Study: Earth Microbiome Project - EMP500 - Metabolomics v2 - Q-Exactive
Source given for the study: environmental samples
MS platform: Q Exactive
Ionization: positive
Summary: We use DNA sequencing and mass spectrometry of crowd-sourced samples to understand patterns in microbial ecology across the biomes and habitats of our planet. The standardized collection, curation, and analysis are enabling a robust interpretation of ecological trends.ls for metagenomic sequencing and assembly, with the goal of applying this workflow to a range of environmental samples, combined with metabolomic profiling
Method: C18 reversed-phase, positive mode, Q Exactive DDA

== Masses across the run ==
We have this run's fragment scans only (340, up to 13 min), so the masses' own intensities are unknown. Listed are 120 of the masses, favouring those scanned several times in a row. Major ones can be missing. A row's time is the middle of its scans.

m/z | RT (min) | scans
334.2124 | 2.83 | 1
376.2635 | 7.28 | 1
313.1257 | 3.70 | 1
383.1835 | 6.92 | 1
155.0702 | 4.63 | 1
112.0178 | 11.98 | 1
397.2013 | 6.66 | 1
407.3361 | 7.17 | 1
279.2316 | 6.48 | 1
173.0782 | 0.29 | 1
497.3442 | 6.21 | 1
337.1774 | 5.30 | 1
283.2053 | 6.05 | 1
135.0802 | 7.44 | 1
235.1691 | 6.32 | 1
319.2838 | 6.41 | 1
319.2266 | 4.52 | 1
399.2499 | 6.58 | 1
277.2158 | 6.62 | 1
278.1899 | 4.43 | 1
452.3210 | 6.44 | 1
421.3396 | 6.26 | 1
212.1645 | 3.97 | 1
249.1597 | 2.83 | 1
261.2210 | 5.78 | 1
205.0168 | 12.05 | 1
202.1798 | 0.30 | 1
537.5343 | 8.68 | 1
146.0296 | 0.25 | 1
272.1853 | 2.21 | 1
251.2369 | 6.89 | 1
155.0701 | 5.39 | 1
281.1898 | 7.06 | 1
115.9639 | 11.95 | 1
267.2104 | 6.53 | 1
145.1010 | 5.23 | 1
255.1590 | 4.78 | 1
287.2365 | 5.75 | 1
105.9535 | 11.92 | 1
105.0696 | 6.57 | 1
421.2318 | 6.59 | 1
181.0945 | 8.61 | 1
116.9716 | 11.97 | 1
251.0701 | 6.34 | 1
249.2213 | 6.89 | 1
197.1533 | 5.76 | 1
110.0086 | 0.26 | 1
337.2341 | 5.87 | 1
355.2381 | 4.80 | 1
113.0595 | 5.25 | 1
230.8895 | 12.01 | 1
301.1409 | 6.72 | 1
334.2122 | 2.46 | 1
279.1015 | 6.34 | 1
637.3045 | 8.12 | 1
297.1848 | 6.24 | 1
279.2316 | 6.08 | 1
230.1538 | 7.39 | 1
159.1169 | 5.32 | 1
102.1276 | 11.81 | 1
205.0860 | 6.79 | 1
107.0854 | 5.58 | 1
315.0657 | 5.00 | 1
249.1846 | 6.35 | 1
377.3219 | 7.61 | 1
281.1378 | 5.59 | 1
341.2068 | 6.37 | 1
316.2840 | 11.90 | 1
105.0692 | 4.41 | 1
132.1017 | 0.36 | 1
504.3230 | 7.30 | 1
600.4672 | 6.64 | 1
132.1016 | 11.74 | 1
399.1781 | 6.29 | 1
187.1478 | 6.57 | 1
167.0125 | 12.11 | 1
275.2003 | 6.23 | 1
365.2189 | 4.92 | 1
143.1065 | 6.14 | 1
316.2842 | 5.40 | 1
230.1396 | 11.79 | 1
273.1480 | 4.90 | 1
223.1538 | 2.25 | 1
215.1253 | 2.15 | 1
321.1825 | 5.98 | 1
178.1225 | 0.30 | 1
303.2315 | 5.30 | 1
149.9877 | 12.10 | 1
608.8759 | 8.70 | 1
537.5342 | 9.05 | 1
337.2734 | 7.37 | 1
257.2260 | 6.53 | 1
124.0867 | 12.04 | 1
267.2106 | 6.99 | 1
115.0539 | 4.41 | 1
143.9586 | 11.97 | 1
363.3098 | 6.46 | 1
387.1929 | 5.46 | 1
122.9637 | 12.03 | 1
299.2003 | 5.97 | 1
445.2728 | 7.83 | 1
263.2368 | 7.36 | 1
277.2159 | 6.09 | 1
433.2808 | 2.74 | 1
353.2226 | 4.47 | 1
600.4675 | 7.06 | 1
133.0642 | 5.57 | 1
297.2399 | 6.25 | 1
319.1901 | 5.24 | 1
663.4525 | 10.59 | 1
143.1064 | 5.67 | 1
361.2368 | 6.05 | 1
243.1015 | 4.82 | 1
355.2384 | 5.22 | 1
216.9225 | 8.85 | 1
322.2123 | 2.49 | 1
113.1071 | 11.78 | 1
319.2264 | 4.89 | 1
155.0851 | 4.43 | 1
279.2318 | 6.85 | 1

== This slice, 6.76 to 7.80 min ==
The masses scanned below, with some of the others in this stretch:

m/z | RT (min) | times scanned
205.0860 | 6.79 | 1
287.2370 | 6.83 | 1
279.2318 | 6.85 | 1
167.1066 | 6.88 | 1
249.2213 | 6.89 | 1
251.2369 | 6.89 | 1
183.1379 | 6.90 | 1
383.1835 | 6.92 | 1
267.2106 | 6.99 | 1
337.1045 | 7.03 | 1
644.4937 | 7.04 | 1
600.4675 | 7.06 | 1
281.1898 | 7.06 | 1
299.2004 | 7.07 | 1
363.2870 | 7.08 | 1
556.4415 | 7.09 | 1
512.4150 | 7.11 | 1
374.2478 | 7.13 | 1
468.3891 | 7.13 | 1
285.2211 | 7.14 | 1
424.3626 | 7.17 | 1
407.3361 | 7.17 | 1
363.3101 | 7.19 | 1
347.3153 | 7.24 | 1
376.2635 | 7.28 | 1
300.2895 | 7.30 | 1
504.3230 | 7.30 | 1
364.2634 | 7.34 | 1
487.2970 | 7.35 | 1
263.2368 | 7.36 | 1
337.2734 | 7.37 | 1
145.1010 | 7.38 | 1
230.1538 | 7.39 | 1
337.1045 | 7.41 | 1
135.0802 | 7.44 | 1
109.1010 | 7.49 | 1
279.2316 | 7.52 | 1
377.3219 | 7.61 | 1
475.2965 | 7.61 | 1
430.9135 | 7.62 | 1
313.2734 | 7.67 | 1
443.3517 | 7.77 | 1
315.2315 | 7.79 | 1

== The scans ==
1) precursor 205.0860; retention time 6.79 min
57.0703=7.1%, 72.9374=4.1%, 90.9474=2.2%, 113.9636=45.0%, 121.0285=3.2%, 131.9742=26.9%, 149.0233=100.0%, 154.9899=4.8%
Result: Likely Monobutyl phthalate, CCCCOC(=O)c1ccccc1C(=O)O (C12H14O4, [M+H-H2O]+). Likely class: Benzene and substituted derivatives.
Structure candidates for C12H14O4 [M+H-H2O]+, most likely first: Monobutyl phthalate, CCCCOC(=O)c1ccccc1C(=O)O, p=74%; none of these, p=26%
Annotated peaks: 57.0703: C4H9+; 149.0233: C8H5O3+

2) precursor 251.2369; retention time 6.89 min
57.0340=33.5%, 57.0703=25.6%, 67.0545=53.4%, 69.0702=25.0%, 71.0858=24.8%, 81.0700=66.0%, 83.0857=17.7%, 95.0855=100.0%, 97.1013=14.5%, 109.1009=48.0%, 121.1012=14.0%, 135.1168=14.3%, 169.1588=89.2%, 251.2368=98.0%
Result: Ion C17H31O+, likely [M+H]+ of C17H30O; structure open.
Structure candidates for C17H30O [M+H]+, most likely first: CCCCCCCCC(=O)C=CC1CCCCC1 (in silico), p=11%; none of these, p=89%
Annotated peaks: 57.0340: C3H5O+; 57.0703: C4H9+; 67.0545: C5H7+; 69.0702: C5H9+; 71.0858: C5H11+; 81.0700: C6H9+; 83.0857: C6H11+; 95.0855: C7H11+; 97.1013: C7H13+; 109.1009: C8H13+; 121.1012: C9H13+; 135.1168: C10H15+; 169.1588: C11H21O+; 251.2368: precursor

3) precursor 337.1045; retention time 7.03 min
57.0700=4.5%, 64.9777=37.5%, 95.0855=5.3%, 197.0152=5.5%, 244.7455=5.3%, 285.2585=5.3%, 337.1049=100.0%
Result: Tentative composition C18H18NaO5+. A better scan would help confirm this.

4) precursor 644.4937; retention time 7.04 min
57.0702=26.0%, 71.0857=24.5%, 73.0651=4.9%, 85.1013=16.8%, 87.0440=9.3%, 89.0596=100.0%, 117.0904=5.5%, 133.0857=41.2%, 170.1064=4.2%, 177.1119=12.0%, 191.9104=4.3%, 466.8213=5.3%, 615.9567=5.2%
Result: [M+NH4]+ of C32H66O11; a weak lead is CCCCCCCCCCCCOCCOCCOCCOCCOCCOCCOCCOCCOCCOCCO or something close to it.
Annotated peaks: 57.0702: C4H9+; 71.0857: C5H11+; 73.0651: C4H9O+; 85.1013: C6H13+; 87.0440: C4H7O2+; 89.0596: C4H9O2+; 117.0904: C6H13O2+; 133.0857: C6H13O3+; 177.1119: C8H17O4+

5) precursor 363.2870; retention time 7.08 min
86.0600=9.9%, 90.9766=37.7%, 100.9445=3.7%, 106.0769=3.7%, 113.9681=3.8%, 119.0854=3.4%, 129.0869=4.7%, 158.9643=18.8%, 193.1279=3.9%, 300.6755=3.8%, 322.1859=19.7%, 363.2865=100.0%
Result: Fragments with one fitting formula: 119.0854 C9H11+, 86.0600 C4H8NO+.

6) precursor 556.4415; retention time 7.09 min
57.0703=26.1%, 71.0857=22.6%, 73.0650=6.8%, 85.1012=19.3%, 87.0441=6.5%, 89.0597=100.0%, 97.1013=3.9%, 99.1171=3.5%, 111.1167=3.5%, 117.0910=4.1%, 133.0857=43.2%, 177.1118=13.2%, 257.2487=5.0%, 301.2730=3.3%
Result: Likely Octaethylene glycol monododecyl ether, CCCCCCCCCCCCOCCOCCOCCOCCOCCOCCOCCOCCO or a close isomer (C28H58O9, [M+NH4]+).
Annotated peaks: 57.0703: C4H9+; 71.0857: C5H11+; 73.0650: C4H9O+; 85.1012: C6H13+; 87.0441: C4H7O2+; 89.0597: C4H9O2+; 117.0910: C6H13O2+; 133.0857: C6H13O3+; 177.1118: C8H17O4+

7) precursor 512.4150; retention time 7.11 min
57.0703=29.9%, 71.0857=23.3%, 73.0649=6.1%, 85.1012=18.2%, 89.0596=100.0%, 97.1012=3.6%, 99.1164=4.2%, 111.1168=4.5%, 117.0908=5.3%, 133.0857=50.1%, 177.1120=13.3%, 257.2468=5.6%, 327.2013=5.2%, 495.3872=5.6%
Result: [M+NH4]+ of C26H54O8; a weak lead is Dodecylheptaglycol, CCCCCCCCCCCCOCCOCCOCCOCCOCCOCCOCCO or something close to it.
Annotated peaks: 57.0703: C4H9+; 71.0857: C5H11+; 73.0649: C4H9O+; 85.1012: C6H13+; 89.0596: C4H9O2+; 99.1164: C7H15+; 111.1168: C8H15+; 117.0908: C6H13O2+; 133.0857: C6H13O3+; 177.1120: C8H17O4+; 257.2468: C16H33O2+; 327.2013: C14H31O8+; 495.3872: C26H55O8+

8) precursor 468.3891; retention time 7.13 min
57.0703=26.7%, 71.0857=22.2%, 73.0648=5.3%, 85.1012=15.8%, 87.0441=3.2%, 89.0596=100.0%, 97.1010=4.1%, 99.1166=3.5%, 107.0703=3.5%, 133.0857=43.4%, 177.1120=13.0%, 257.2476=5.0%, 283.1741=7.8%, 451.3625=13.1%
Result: [M+NH4]+ of C24H50O7; a weak lead is Hexaethylene glycol monododecyl ether, CCCCCCCCCCCCOCCOCCOCCOCCOCCOCCO or something close to it.
Annotated peaks: 57.0703: C4H9+; 71.0857: C5H11+; 73.0648: C4H9O+; 85.1012: C6H13+; 97.1010: C7H13+; 257.2476: C16H33O2+; 283.1741: C12H27O7+; 451.3625: C24H51O7+

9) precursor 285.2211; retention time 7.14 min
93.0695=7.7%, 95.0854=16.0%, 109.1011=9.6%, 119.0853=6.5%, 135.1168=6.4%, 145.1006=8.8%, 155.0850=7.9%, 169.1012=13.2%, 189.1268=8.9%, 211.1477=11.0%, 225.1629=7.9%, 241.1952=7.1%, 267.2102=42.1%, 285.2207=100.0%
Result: Tentatively the lipid FA 20:5 (C20H30O2, [M+H-H2O]+).
Annotated peaks: 93.0695: C7H9+; 95.0854: C7H11+; 109.1011: C8H13+; 119.0853: C9H11+; 135.1168: C10H15+; 145.1006: C11H13+; 155.0850: C12H11+; 169.1012: C13H13+; 189.1268: C13H17O+; 211.1477: C16H19+; 225.1629: C17H21+; 241.1952: C18H25+; 267.2102: C20H27+; 285.2207: precursor

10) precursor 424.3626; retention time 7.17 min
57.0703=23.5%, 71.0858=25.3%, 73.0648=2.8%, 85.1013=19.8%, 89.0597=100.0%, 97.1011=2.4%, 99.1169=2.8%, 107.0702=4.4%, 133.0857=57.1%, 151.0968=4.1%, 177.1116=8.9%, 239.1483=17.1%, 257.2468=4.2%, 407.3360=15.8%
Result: [M+NH4]+ of C22H46O6; a weak lead is Laureth-5, CCCCCCCCCCCCOCCOCCOCCOCCOCCO or something close to it.
Annotated peaks: 57.0703: C4H9+; 71.0858: C5H11+; 85.1013: C6H13+; 107.0702: C4H11O3+; 151.0968: C6H15O4+; 239.1483: C10H23O6+; 407.3360: C22H47O6+

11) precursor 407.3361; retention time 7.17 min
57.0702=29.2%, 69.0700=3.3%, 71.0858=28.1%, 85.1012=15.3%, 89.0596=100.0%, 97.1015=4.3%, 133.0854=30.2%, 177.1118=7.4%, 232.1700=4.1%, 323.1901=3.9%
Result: Comes out with scan 10, and the two masses fit one molecule, C22H46O6, as [M+NH4]+ there and [M+H]+ here. C22H46O6, seen as [M+H]+. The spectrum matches Laureth-5, C(CCCC)CCCCCCCOCCOCCOCCOCCOCCO (MSI level 2). Chain, branch and double-bond positions are not determined.
Annotated peaks: 57.0702: C4H9+; 69.0700: C5H9+; 71.0858: C5H11+; 85.1012: C6H13+; 97.1015: C7H13+

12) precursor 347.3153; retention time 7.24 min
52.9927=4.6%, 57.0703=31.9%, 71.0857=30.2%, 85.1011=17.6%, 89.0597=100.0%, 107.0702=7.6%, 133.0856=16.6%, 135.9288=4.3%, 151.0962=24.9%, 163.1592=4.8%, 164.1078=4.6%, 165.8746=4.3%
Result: [M+H]+ of C20H42O4; a weak lead is 2-[2-(2-tetradecoxyethoxy)ethoxy]ethanol, CCCCCCCCCCCCCCOCCOCCOCCO or something close to it. Likely class: Organooxygen compounds.
Structure candidates for C20H42O4 [M+H]+, most likely first: 2-[2-(2-tetradecoxyethoxy)ethoxy]ethanol, CCCCCCCCCCCCCCOCCOCCOCCO, p=41%; none of these, p=59%
Annotated peaks: 57.0703: C4H9+; 71.0857: C5H11+; 85.1011: C6H13+; 107.0702: C4H11O3+; 151.0962: C6H15O4+

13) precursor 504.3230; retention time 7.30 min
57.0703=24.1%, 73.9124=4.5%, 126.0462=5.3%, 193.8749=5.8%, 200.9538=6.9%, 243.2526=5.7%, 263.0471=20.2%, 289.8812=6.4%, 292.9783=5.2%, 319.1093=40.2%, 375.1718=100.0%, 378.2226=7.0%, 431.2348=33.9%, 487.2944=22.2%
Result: Tentatively CC(C)(C)c1cc2c(c(C(C)(C)C)c1)OP(=O)(O)Oc1c(cc(C(C)(C)C)cc1C(C)(C)C)C2 (C29H43O4P, [M+NH4]+).
Structure candidates for C29H43O4P [M+NH4]+, most likely first: CC(C)(C)c1cc2c(c(C(C)(C)C)c1)OP(=O)(O)Oc1c(cc(C(C)(C)C)cc1C(C)(C)C)C2, p=61%; none of these, p=39%
Annotated peaks: 57.0703: C4H9+; 263.0471: C13H12O4P+; 319.1093: C17H20O4P+; 375.1718: C21H28O4P+; 431.2348: C25H36O4P+

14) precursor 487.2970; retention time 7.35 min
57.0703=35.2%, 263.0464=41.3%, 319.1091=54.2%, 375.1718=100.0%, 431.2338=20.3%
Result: Comes out with scan 13, and together they fit one molecule, C29H43O4P, as [M+NH4]+ there and [M+H]+ here. Tentatively CC(C)(C)c1cc2c(c(C(C)(C)C)c1)OP(=O)(O)Oc1c(cc(C(C)(C)C)cc1C(C)(C)C)C2 (C29H43O4P, [M+H]+).
Structure candidates for C29H43O4P [M+H]+, most likely first: CC(C)(C)c1cc2c(c(C(C)(C)C)c1)OP(=O)(O)Oc1c(cc(C(C)(C)C)cc1C(C)(C)C)C2, p=53%; CC(C)(C)c1ccc2c(C(C)(C)C)c1Cc1c(C(C)(C)C)ccc(c1C(C)(C)C)OP(=O)(O)O2, p=4%; COP1(=O)Oc2c(cc(C(C)(C)C)cc2C(C)(C)C)-c2cc(C(C)(C)C)cc(C(C)(C)C)c2O1, p=4%; CC(C)(C)c1cc2c(c(C(C)(C)C)c1)Cc1c(cc(C(C)(C)C)cc1C(C)(C)C)OP(=O)(O)O2, p=4%; none of these, p=35%
Annotated peaks: 57.0703: C4H9+; 263.0464: C13H12O4P+; 319.1091: C17H20O4P+; 375.1718: C21H28O4P+; 431.2338: C25H36O4P+

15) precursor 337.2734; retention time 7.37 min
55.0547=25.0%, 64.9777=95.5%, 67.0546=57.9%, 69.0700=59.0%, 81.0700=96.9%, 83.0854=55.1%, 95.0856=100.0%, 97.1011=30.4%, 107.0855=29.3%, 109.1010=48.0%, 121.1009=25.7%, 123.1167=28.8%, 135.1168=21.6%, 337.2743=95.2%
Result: Tentatively the lipid MG 18:2 (C21H38O4, [M+H-H2O]+).
Annotated peaks: 55.0547: C4H7+; 67.0546: C5H7+; 69.0700: C5H9+; 81.0700: C6H9+; 83.0854: C6H11+; 95.0856: C7H11+; 97.1011: C7H13+; 107.0855: C8H11+; 109.1010: C8H13+; 121.1009: C9H13+; 123.1167: C9H15+; 135.1168: C10H15+; 337.2743: precursor

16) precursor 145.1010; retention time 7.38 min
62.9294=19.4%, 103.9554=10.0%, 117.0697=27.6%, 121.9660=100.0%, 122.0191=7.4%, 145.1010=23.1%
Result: Ion formula C11H13+; adduct and structure open. A better scan would help confirm this. Much of the strong signal is not assigned to this ion.

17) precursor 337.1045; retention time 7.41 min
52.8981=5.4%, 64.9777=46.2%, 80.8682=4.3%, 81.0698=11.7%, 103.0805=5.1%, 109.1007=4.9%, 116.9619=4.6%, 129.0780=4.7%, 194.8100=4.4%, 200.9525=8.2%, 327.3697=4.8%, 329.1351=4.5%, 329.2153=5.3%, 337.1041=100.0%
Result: Tentative composition C18H18NaO5+. A better scan would help confirm this.

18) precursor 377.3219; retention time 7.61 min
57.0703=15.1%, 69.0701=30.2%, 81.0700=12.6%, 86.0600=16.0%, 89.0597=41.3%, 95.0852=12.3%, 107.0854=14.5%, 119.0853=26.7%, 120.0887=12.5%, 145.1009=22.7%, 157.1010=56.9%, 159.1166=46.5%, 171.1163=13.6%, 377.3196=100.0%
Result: Fragments with one fitting formula: 171.1163 C13H15+, 159.1166 C12H15+, 157.1010 C12H13+, 145.1009 C11H13+, 119.0853 C9H11+, 107.0854 C8H11+, 95.0852 C7H11+, 89.0597 C4H9O2+, 86.0600 C4H8NO+, 81.0700 C6H9+, 69.0701 C5H9+, 57.0703 C4H9+.

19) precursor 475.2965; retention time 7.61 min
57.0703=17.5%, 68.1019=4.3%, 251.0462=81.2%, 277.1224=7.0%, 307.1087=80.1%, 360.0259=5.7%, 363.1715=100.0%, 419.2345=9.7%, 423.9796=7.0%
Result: Tentatively bis(2,4-ditert-butylphenyl) hydrogen phosphate, CC(C)(C)c1ccc(OP(=O)(O)Oc2ccc(C(C)(C)C)cc2C(C)(C)C)c(C(C)(C)C)c1 (C28H43O4P, [M+H]+). Likely class: Organic phosphoric acids and derivatives.
Structure candidates for C28H43O4P [M+H]+, most likely first: bis(2,4-ditert-butylphenyl) hydrogen phosphate, CC(C)(C)c1ccc(OP(=O)(O)Oc2ccc(C(C)(C)C)cc2C(C)(C)C)c(C(C)(C)C)c1, p=58%; none of these, p=42%
Annotated peaks: 57.0703: C4H9+; 251.0462: C12H12O4P+; 307.1087: C16H20O4P+; 363.1715: C20H28O4P+; 419.2345: C24H36O4P+

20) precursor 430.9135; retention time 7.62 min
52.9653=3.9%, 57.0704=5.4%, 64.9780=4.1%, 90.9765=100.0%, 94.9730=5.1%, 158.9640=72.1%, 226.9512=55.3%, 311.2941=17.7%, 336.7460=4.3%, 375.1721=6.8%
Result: Likely salt cluster ion.

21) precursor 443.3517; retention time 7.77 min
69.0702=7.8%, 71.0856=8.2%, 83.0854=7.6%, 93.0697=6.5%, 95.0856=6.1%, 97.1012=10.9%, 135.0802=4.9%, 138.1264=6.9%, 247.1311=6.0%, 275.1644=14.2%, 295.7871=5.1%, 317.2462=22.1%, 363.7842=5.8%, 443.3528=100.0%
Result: Tentative composition C29H47O3+.
Structure candidates for C29H46O3 [M+H]+, most likely first: CC(C)CCCC(C)C1CCC2C3C(=O)C=C4C(C)(C)OC(=O)CCC4(C)C3CCC12C, p=13%; CC(=O)OC1CC2(C)C(=CC1=O)CCC1C2CCC2(C)C(C(C)CCCC(C)C)CCC12, p=10%; CC(=O)OC1C=C2CC(=O)C3C(CCC4(C)C(C(C)CCCC(C)C)CCC34)C2(C)CC1, p=8%; CC(C)CCCC(C)C1CCC2C3CCC4(O)CC5OC(=O)C=C5CC4(C)C3CCC12C, p=7%; none of these, p=62%
Annotated peaks: 69.0702: C5H9+; 71.0856: C5H11+; 83.0854: C6H11+; 93.0697: C7H9+; 95.0856: C7H11+; 97.1012: C7H13+; 135.0802: C9H11O+; 275.1644: C17H23O3+; 317.2462: C21H33O2+; 443.3528: precursor

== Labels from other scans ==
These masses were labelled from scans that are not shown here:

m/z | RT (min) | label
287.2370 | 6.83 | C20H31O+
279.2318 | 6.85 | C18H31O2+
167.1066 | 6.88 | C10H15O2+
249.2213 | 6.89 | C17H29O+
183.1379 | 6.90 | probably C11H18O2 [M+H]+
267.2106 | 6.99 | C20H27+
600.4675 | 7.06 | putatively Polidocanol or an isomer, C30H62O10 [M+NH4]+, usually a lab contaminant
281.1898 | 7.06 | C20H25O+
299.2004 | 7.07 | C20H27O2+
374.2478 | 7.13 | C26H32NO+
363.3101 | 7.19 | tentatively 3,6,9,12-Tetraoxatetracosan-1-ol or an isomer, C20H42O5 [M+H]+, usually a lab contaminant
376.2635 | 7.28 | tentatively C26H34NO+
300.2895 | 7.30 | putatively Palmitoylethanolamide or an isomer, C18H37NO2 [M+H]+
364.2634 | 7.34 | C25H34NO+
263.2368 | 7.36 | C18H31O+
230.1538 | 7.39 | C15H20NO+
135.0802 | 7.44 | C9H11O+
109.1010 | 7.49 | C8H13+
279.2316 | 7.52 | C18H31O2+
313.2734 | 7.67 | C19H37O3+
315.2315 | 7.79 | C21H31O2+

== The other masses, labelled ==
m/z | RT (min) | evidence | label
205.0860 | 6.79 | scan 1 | likely Monobutyl phthalate, C12H14O4 [M+H-H2O]+, usually a lab contaminant
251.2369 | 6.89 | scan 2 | probably C17H30O [M+H]+
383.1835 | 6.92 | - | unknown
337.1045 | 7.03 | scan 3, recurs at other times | tentatively C18H18NaO5+ (perhaps background, or a peak's tail)
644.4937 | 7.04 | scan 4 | tentatively CCCCCCCCCCCCOCCOCCOCCOCCOCCOCCOCCOCCOCCOCCO or an isomer, C32H66O11 [M+NH4]+, usually a lab contaminant
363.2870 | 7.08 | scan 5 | unknown
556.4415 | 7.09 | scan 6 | likely Octaethylene glycol monododecyl ether or an isomer, C28H58O9 [M+NH4]+, usually a lab contaminant
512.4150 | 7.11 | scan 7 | tentatively Dodecylheptaglycol or an isomer, C26H54O8 [M+NH4]+, usually a lab contaminant
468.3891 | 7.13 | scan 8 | tentatively Hexaethylene glycol monododecyl ether or an isomer, C24H50O7 [M+NH4]+, usually a lab contaminant
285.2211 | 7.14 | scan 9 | tentatively FA 20:5, C20H30O2 [M+H-H2O]+
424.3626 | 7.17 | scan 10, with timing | probably [M+NH4]+ of the molecule that gives 407.3361 (putatively Laureth-5 or an isomer), usually a lab contaminant
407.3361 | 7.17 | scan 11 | putatively Laureth-5 or an isomer, C22H46O6 [M+H]+, usually a lab contaminant
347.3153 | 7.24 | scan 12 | tentatively 2-[2-(2-tetradecoxyethoxy)ethoxy]ethanol or an isomer, C20H42O4 [M+H]+, usually a lab contaminant
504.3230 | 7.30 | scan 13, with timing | probably [M+NH4]+ of the molecule that gives 487.2970 (C29H43O4P), usually a lab contaminant
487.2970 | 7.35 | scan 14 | tentatively CC(C)(C)c1cc2c(c(C(C)(C)C)c1)OP(=O)(O)Oc1c(cc(C(C)(C)C)cc1C(C)(C)C)C2, C29H43O4P [M+H]+, usually a lab contaminant
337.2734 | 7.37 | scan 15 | tentatively MG 18:2, C21H38O4 [M+H-H2O]+
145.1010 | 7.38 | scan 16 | probably C11H13+ (the spectrum may be mixed)
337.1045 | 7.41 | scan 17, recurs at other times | tentatively C18H18NaO5+ (perhaps background, or a peak's tail)
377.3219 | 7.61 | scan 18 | unknown
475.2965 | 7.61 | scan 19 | tentatively bis(2,4-ditert-butylphenyl) hydrogen phosphate, C28H43O4P [M+H]+, usually a lab contaminant
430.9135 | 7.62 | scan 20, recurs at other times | probably a salt cluster ion (perhaps background, or a peak's tail)
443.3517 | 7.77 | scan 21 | tentatively C29H47O3+

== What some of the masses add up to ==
- At 7.17 min, 2 masses probably come from one molecule, putatively Laureth-5 or an isomer (C22H46O6), usually a lab contaminant: 407.3361 [M+H]+ and 424.3626 [M+NH4]+.
- At 7.35 min, 2 masses probably come from one molecule, tentatively CC(C)(C)c1cc2c(c(C(C)(C)C)c1)OP(=O)(O)Oc1c(cc(C(C)(C)C)cc1C(C)(C)C)C2 (C29H43O4P), usually a lab contaminant: 487.2970 [M+H]+ and 504.3230 [M+NH4]+.